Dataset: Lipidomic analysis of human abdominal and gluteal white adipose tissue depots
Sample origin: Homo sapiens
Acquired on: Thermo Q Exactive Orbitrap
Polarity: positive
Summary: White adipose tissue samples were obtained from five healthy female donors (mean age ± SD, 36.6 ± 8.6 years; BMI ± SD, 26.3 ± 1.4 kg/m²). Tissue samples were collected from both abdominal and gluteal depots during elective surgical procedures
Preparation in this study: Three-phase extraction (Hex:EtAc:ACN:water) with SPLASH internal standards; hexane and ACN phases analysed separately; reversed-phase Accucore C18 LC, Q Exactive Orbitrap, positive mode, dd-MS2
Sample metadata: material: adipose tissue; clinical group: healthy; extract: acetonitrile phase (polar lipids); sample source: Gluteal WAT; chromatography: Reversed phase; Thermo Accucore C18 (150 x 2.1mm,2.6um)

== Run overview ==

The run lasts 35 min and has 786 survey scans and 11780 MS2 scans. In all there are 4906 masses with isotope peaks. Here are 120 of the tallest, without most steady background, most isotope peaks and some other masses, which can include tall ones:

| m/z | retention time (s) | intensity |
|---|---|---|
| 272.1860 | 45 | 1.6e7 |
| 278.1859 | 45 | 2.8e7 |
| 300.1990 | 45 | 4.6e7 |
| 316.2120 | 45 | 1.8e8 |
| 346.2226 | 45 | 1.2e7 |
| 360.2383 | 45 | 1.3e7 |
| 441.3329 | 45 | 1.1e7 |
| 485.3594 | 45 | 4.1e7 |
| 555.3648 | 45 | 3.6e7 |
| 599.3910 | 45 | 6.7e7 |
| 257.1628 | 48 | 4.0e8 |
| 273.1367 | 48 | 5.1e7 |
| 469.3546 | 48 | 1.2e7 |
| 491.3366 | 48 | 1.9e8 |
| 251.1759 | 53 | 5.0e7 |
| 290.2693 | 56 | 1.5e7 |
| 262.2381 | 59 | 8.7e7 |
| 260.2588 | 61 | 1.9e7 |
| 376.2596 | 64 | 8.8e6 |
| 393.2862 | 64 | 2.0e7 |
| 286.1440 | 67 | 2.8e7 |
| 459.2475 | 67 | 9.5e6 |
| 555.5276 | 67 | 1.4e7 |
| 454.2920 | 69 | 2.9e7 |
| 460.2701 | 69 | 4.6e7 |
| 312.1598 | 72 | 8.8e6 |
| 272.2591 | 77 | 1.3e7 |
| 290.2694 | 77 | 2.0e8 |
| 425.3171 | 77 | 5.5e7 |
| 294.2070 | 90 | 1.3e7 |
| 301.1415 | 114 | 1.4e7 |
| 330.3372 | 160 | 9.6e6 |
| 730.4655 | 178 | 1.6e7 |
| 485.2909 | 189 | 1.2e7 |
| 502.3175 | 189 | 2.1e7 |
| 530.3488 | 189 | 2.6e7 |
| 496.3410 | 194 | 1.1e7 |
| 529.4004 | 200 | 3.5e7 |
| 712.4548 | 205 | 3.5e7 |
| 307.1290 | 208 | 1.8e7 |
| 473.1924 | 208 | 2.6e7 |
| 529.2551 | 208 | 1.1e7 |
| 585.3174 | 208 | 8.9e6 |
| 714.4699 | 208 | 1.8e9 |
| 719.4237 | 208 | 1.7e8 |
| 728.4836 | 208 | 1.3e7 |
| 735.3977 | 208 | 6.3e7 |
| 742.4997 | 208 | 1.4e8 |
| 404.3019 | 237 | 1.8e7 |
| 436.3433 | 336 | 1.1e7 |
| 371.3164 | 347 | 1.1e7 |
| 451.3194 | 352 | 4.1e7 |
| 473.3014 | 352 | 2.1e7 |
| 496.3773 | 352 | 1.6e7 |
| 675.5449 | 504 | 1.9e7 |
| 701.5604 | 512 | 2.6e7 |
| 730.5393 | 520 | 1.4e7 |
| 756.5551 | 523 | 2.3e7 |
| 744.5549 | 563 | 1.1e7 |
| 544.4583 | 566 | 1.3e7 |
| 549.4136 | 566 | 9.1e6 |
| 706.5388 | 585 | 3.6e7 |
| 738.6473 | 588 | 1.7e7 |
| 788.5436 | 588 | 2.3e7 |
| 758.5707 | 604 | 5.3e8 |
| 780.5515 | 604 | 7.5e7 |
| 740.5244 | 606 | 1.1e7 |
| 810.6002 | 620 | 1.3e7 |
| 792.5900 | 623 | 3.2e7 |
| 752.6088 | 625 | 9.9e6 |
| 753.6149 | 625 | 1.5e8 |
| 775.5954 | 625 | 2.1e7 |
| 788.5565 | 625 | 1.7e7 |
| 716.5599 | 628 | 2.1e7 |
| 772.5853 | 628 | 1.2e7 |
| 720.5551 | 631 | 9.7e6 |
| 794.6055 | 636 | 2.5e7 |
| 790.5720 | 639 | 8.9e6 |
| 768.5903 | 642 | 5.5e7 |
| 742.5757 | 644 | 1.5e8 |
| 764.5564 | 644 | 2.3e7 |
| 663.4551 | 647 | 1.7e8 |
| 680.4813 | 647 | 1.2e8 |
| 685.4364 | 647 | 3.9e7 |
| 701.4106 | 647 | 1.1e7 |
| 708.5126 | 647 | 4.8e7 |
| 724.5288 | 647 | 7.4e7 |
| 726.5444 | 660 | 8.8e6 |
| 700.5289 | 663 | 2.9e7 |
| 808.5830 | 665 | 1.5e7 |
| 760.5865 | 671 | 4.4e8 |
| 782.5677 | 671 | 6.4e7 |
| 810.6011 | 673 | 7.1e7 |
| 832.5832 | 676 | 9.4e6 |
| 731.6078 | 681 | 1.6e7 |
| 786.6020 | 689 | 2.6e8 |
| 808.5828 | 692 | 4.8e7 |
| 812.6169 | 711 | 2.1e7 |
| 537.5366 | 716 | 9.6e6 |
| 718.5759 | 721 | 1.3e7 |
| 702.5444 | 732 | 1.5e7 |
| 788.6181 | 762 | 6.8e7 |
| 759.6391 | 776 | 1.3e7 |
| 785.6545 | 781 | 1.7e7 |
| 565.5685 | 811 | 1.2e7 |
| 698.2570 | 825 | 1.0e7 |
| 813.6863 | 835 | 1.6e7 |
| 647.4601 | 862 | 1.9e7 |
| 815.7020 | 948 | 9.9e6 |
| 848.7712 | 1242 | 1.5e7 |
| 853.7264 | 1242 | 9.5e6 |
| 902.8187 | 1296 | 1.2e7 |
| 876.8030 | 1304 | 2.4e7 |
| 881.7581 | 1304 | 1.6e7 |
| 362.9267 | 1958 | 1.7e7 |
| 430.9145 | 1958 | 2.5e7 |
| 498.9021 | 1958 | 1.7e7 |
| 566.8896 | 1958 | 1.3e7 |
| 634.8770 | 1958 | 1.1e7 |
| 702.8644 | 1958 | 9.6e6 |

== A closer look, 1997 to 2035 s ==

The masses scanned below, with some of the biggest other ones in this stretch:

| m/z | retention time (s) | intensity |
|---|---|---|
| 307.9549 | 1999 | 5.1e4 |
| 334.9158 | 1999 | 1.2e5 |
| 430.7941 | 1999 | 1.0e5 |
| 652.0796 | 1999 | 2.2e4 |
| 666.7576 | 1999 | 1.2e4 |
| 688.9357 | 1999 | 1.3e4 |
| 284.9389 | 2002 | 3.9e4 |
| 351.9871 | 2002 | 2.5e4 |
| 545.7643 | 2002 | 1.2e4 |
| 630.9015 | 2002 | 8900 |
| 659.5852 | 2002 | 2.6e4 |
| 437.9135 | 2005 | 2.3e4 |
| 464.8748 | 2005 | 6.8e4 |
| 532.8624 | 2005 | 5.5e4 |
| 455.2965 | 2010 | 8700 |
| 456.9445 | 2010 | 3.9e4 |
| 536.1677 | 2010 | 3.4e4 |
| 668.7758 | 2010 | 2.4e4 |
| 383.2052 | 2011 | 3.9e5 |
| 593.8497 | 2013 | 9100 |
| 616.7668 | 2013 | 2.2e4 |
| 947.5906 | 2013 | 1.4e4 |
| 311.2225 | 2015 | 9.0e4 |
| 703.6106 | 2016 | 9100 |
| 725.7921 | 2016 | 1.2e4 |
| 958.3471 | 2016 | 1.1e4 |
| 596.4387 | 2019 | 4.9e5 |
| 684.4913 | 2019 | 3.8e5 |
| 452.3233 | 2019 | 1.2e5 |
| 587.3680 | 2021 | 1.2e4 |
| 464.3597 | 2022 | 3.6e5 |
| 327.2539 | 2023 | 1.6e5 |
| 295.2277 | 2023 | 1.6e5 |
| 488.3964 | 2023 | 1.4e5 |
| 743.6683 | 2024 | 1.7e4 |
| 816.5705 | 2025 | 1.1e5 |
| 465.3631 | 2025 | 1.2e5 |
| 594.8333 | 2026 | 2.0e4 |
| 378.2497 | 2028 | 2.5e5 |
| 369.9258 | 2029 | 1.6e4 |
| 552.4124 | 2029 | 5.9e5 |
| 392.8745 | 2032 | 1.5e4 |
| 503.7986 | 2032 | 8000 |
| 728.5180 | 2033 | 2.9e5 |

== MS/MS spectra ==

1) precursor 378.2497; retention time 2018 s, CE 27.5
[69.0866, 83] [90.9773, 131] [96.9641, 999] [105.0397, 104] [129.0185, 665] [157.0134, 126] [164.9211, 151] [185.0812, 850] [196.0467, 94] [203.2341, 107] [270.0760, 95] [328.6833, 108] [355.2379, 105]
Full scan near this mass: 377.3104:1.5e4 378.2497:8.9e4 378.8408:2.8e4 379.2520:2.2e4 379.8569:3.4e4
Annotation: Ion formula probably C18H36NO7+. This scan alone may not settle the call. Some main peaks are unassigned, so the spectrum may be mixed.

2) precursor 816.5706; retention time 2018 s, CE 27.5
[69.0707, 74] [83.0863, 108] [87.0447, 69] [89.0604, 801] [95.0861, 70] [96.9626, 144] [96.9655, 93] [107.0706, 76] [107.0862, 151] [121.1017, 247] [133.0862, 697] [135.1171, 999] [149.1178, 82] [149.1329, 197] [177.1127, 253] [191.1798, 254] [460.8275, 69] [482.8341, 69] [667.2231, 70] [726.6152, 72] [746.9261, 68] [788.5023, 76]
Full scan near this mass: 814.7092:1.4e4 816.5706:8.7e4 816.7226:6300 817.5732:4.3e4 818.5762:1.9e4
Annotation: Ion formula probably C40H82NO15+. The call may need more than this one scan.
Candidates for C40H78O15 [M+NH4]+, with the chance of each:
- CCCCCCCC(=O)OCCOCCOCCOCCOCCOCCOCCOCCOCCOCCOCCOCCOC(=O)CCCCCCC 31%
- CCCCCCCCCC(=O)OCCOCCOCCOCCOCCOCCOCCOCCOCCOCCOCCOCCOC(=O)CCCCC 8%
- CCCCC(CC)C(=O)OCCOCCOCCOCCOCCOCCOCCOCCOCCOCCOCCOCCOC(=O)C(CC)CCCC 8%
- CCCCCCCC(=O)OCCOCCOCCOCCOCCOCCOCCOCCOCCOCCOCCOCCOC(=O)C(CC)CCCC 6%
- not listed 47%
Fragment ions:
- 69.0707: C5H9+
- 83.0863: C6H11+
- 87.0447: C4H7O2+
- 89.0604: C4H9O2+
- 95.0861: C7H11+
- 107.0706: C4H11O3+
- 107.0862: C8H11+
- 121.1017: C9H13+
- 133.0862: C6H13O3+
- 135.1171: C10H15+
- 149.1178: C7H17O3+
- 149.1329: C11H17+
- 177.1127: C8H17O4+
- 191.1798: C14H23+

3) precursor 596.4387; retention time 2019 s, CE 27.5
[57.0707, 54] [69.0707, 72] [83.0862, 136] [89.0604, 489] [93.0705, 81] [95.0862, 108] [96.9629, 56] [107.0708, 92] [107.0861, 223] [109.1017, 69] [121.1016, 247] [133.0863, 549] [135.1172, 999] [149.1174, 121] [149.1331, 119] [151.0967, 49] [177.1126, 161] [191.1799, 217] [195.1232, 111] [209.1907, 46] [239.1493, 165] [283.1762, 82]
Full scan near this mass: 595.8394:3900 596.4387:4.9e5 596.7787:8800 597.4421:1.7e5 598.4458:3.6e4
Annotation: Ion formula probably C30H62NO10+.
Fragment ions:
- 57.0707: C4H9+
- 69.0707: C5H9+
- 83.0862: C6H11+
- 89.0604: C4H9O2+
- 93.0705: C7H9+
- 95.0862: C7H11+
- 107.0708: C4H11O3+
- 107.0861: C8H11+
- 109.1017: C8H13+
- 121.1016: C9H13+
- 133.0863: C6H13O3+
- 135.1172: C10H15+
- 149.1174: C7H17O3+
- 149.1331: C11H17+
- 151.0967: C6H15O4+
- 177.1126: C8H17O4+
- 191.1799: C14H23+
- 195.1232: C8H19O5+
- 209.1907: C14H25O+
- 239.1493: C10H23O6+
- 283.1762: C12H27O7+

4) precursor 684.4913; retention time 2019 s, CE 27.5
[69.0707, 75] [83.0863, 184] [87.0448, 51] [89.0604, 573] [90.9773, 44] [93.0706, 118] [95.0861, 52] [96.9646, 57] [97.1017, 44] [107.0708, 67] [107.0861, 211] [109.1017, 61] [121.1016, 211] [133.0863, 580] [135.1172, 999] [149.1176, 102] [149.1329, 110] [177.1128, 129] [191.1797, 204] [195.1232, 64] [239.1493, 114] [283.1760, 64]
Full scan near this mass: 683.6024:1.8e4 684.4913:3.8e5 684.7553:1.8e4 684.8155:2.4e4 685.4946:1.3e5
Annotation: Ion formula probably C34H70NO12+.
Candidates for C34H66O12 [M+NH4]+, with the chance of each:
- CC(C)CC(C)(C#CC(C)(CC(C)C)OCCOCCOCCOCCOCCO)OCCOCCOCCOCCOCCO 21%
- not listed 79%
Fragment ions:
- 69.0707: C5H9+
- 83.0863: C6H11+
- 87.0448: C4H7O2+
- 89.0604: C4H9O2+
- 93.0706: C7H9+
- 95.0861: C7H11+
- 97.1017: C7H13+
- 107.0708: C4H11O3+
- 107.0861: C8H11+
- 109.1017: C8H13+
- 121.1016: C9H13+
- 133.0863: C6H13O3+
- 135.1172: C10H15+
- 149.1176: C7H17O3+
- 149.1329: C11H17+
- 177.1128: C8H17O4+
- 191.1797: C14H23+
- 195.1232: C8H19O5+
- 239.1493: C10H23O6+
- 283.1760: C12H27O7+

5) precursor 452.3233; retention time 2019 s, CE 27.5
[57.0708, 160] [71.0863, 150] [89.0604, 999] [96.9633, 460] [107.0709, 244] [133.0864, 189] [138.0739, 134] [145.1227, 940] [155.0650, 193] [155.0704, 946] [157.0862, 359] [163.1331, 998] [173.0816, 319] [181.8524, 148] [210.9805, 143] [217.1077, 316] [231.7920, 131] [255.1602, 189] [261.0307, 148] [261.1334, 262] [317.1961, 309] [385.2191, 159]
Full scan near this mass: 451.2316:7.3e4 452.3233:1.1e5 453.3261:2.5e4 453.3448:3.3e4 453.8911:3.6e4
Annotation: Likely Bis[2-(2-butoxyethoxy)ethyl] hexandioate, CCCCOCCOCCOC(=O)CCCCC(=O)OCCOCCOCCCC (C22H42O8, [M+NH4]+).
Candidates for C22H42O8 [M+NH4]+, with the chance of each:
- Bis[2-(2-butoxyethoxy)ethyl] hexandioate, CCCCOCCOCCOC(=O)CCCCC(=O)OCCOCCOCCCC 75%
- not listed 25%
Fragment ions:
- 57.0708: C4H9+ (*CCCC)
- 71.0863: C5H11+
- 89.0604: C4H9O2+
- 107.0709: C4H11O3+
- 133.0864: C6H13O3+
- 145.1227: C8H17O2+ (*CCOCCOCCCC)
- 155.0704: C8H11O3+
- 157.0862: C8H13O3+
- 163.1331: C8H19O3+ (*OCCOCCOCCCC)
- 173.0816: C8H13O4+
- 217.1077: C10H17O5+

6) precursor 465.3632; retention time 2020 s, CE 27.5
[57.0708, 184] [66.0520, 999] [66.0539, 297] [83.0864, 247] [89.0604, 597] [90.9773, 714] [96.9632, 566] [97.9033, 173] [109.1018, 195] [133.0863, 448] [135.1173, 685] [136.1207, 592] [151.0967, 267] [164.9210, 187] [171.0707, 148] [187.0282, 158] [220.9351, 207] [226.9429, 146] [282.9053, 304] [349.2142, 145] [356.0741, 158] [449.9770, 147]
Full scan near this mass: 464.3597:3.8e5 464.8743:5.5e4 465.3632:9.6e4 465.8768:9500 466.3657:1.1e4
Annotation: By mass alone: 135.1173 C10H15+, 133.0863 C6H13O3+, 109.1018 C8H13+, 89.0604 C4H9O2+, 83.0864 C6H11+. Often a marker: 133.0863 (polyethylene glycol unit), 89.0604 (polyethylene glycol unit); isomers are possible.

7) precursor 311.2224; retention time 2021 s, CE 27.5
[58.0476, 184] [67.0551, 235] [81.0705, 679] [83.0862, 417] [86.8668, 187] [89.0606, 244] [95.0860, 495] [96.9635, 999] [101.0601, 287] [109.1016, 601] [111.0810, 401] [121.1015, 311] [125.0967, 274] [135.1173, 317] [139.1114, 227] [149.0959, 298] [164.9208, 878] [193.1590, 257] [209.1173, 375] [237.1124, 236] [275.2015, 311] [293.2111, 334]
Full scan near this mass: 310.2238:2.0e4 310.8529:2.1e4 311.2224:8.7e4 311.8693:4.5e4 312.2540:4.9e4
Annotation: Ion formula probably C18H31O4+.
Fragment ions:
- 67.0551: C5H7+
- 81.0705: C6H9+
- 83.0862: C6H11+
- 95.0860: C7H11+
- 101.0601: C5H9O2+
- 109.1016: C8H13+
- 111.0810: C7H11O+
- 121.1015: C9H13+
- 125.0967: C8H13O+
- 135.1173: C10H15+
- 139.1114: C9H15O+
- 149.0959: C10H13O+
- 193.1590: C13H21O+
- 209.1173: C12H17O3+
- 275.2015: C18H27O2+

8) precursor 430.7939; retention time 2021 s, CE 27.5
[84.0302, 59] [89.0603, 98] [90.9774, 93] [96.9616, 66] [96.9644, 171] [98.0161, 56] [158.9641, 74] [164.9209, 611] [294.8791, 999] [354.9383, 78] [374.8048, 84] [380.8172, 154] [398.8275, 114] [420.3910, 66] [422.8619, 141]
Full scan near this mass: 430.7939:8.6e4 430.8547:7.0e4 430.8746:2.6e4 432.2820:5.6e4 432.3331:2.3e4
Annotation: Likely inorganic or metal-containing ion. The spectrum may be mixed.

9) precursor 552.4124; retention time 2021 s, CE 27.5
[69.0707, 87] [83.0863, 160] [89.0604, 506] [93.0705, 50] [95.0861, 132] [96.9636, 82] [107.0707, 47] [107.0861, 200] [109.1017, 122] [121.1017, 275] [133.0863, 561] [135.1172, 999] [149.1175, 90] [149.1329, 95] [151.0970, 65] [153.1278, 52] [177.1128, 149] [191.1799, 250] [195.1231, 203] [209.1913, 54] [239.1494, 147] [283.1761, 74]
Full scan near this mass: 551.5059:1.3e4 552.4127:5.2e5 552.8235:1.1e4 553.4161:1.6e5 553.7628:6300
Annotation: Ion formula probably C28H58NO9+.
Fragment ions:
- 69.0707: C5H9+
- 83.0863: C6H11+
- 89.0604: C4H9O2+
- 93.0705: C7H9+
- 95.0861: C7H11+
- 107.0707: C4H11O3+
- 107.0861: C8H11+
- 109.1017: C8H13+
- 121.1017: C9H13+
- 133.0863: C6H13O3+
- 135.1172: C10H15+
- 149.1175: C7H17O3+
- 149.1329: C11H17+
- 151.0970: C6H15O4+
- 153.1278: C10H17O+
- 177.1128: C8H17O4+
- 191.1799: C14H23+
- 195.1231: C8H19O5+
- 209.1913: C14H25O+
- 239.1494: C10H23O6+
- 283.1761: C12H27O7+

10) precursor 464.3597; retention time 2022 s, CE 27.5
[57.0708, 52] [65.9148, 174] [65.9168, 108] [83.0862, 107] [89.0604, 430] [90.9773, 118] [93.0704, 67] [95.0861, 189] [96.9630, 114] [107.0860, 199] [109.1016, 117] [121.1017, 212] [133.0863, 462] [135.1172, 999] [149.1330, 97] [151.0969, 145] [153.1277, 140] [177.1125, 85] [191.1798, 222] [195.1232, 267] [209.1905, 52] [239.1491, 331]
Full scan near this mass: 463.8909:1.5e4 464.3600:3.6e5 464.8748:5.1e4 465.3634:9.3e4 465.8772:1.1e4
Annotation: Ranked ion formulas (unconfirmed): C24H50NO7+ 0.77. If right, neutral C24H46O7, [M+NH4]+. Assuming C24H50NO7+: fragment formulas: 239.1491 C10H23O6+, 209.1905 C14H25O+, 195.1232 C8H19O5+, 191.1798 C14H23+, 153.1277 C10H17O+, 151.0969 C6H15O4+, 149.1330 C11H17+, 135.1172 C10H15+, 121.1017 C9H13+, 109.1016 C8H13+, 107.0860 C8H11+, 95.0861 C7H11+, 93.0704 C7H9+, 83.0862 C6H11+, 57.0708 C4H9+.

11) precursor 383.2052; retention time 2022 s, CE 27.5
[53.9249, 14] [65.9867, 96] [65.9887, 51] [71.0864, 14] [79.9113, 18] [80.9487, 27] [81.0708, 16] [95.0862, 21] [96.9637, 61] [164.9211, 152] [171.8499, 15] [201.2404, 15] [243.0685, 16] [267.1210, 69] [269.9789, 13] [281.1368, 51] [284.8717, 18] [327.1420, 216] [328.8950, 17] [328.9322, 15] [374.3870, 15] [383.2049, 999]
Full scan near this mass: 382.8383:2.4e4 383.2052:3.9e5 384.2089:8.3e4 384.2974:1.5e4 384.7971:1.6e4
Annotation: Likely Tributyl citrate, CCCCOC(=O)CC(O)(CC(=O)OCCCC)C(=O)OCCCC (C18H32O7, [M+Na]+).

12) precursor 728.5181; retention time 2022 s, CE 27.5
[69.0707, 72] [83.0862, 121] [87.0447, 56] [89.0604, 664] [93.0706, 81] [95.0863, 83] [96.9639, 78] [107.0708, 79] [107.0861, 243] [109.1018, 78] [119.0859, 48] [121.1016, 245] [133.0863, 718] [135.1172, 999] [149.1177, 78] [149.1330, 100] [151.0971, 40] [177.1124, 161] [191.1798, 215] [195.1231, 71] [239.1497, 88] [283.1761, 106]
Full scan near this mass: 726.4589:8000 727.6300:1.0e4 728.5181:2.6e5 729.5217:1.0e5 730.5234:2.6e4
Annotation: Ion formula probably C36H74NO13+. The call may need more than this one scan.
Candidates for C36H70O13 [M+NH4]+, with the chance of each:
- CCCCCCCCCC(=O)OCCOCCOCCOCCOCCOCCOCCOCCOCCOCCOC(=O)CCCCC 12%
- CCCCC(CC)C(=O)OCCOCCOCCOCCOCCOCCOCCOCCOCCOCCOC(=O)C(CC)CCCC 8%
- CCCCCCCC(=O)OCCOCCOCCOCCOCCOCCOCCOCCOCCOCCOC(=O)C(CC)CCCC 4%
- not listed 76%
Fragment ions:
- 69.0707: C5H9+
- 83.0862: C6H11+
- 87.0447: C4H7O2+
- 89.0604: C4H9O2+
- 93.0706: C7H9+
- 95.0863: C7H11+
- 107.0708: C4H11O3+
- 107.0861: C8H11+
- 109.1018: C8H13+
- 119.0859: C9H11+
- 121.1016: C9H13+
- 133.0863: C6H13O3+
- 135.1172: C10H15+
- 149.1177: C7H17O3+
- 149.1330: C11H17+
- 151.0971: C6H15O4+
- 177.1124: C8H17O4+
- 191.1798: C14H23+
- 195.1231: C8H19O5+
- 239.1497: C10H23O6+
- 283.1761: C12H27O7+

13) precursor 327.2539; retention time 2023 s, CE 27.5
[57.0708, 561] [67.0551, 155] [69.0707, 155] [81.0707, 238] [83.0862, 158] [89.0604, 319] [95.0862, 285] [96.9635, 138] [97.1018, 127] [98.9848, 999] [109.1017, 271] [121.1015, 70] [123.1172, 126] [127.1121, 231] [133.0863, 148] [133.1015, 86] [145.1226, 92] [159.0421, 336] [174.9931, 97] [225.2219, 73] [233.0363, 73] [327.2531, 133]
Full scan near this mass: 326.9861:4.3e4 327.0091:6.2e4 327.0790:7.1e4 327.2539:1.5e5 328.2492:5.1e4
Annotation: Ion formula probably C19H35O4+. Possibly formed in the source. The spectrum may be mixed.
Fragment ions:
- 57.0708: C4H9+
- 67.0551: C5H7+
- 69.0707: C5H9+
- 81.0707: C6H9+
- 83.0862: C6H11+
- 95.0862: C7H11+
- 97.1018: C7H13+
- 109.1017: C8H13+
- 121.1015: C9H13+
- 123.1172: C9H15+
- 127.1121: C8H15O+
- 133.1015: C10H13+
- 145.1226: C8H17O2+
- 225.2219: C15H29O+
- 327.2531: precursor

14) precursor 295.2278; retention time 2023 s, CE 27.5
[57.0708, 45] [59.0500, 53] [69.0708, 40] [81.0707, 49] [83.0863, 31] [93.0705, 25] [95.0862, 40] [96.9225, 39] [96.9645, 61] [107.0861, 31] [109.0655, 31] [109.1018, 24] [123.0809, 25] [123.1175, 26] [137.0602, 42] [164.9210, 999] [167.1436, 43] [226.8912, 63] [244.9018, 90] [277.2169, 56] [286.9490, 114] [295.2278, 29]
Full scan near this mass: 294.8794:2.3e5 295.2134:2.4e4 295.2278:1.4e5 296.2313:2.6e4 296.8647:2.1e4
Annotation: C18H31O3+; most likely C18H30O3 as [M+H]+. No structure assigned. Some main peaks are unassigned, so the spectrum may be mixed. The spectrum may be mixed.

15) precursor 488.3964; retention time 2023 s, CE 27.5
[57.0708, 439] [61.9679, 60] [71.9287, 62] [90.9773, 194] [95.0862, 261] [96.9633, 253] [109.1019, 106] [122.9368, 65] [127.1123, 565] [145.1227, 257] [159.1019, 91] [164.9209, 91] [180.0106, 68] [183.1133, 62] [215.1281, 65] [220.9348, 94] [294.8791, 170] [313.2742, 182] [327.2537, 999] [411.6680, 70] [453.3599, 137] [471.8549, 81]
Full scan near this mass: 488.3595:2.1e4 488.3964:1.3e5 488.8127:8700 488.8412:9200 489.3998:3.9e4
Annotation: Ion formula probably C27H54NO6+.
Fragment ions:
- 57.0708: C4H9+
- 95.0862: C7H11+
- 109.1019: C8H13+
- 127.1123: C8H15O+
- 145.1227: C8H17O2+
- 159.1019: C8H15O3+
- 215.1281: C11H19O4+
- 313.2742: C19H37O3+
- 327.2537: C19H35O4+
- 453.3599: C27H49O5+

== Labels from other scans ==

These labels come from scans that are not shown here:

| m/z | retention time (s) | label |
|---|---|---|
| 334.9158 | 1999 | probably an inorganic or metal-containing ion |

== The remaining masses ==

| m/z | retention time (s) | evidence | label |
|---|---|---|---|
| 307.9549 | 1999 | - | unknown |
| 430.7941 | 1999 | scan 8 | probably an inorganic or metal-containing ion |
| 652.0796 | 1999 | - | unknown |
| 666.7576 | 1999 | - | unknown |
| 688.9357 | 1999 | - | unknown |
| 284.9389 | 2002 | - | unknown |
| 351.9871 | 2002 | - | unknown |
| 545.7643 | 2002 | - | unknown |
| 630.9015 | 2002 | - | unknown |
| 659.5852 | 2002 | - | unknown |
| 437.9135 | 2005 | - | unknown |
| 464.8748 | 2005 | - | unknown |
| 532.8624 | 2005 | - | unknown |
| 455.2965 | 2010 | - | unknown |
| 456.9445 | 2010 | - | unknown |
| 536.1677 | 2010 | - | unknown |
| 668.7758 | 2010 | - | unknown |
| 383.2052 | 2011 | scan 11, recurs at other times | likely Tributyl citrate, C18H32O7 [M+Na]+, usually a lab contaminant (perhaps background, or a peak's tail) |
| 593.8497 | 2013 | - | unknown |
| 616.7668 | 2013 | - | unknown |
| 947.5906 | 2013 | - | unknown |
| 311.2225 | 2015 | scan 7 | tentatively C18H31O4+ |
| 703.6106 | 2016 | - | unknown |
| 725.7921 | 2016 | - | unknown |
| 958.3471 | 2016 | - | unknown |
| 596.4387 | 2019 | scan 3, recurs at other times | tentatively C30H62NO10+ (perhaps background, or a peak's tail) |
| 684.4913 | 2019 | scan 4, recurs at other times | tentatively C34H70NO12+ (perhaps background, or a peak's tail) |
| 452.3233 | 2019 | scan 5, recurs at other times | likely Bis[2-(2-butoxyethoxy)ethyl] hexandioate, C22H42O8 [M+NH4]+, usually a lab contaminant (perhaps background, or a peak's tail) |
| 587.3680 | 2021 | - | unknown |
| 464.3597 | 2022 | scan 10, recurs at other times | unknown (perhaps background, or a peak's tail) |
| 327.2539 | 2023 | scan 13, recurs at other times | tentatively C19H35O4+ (the spectrum may be mixed) (perhaps background, or a peak's tail) |
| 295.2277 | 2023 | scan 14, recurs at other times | probably C18H30O3 [M+H]+ (the spectrum may be mixed) (perhaps background, or a peak's tail) |
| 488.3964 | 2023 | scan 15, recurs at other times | tentatively C27H54NO6+ (perhaps background, or a peak's tail) |
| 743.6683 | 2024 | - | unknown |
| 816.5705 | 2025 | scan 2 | tentatively C40H82NO15+ |
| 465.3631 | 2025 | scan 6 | unknown |
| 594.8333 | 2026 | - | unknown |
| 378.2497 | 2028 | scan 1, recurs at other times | tentatively C18H36NO7+ (the spectrum may be mixed) (perhaps background, or a peak's tail) |
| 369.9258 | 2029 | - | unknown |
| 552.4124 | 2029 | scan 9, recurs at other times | tentatively C28H58NO9+ (perhaps background, or a peak's tail) |
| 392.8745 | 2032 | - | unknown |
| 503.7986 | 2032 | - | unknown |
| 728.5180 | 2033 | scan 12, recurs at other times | tentatively C36H74NO13+ (perhaps background, or a peak's tail) |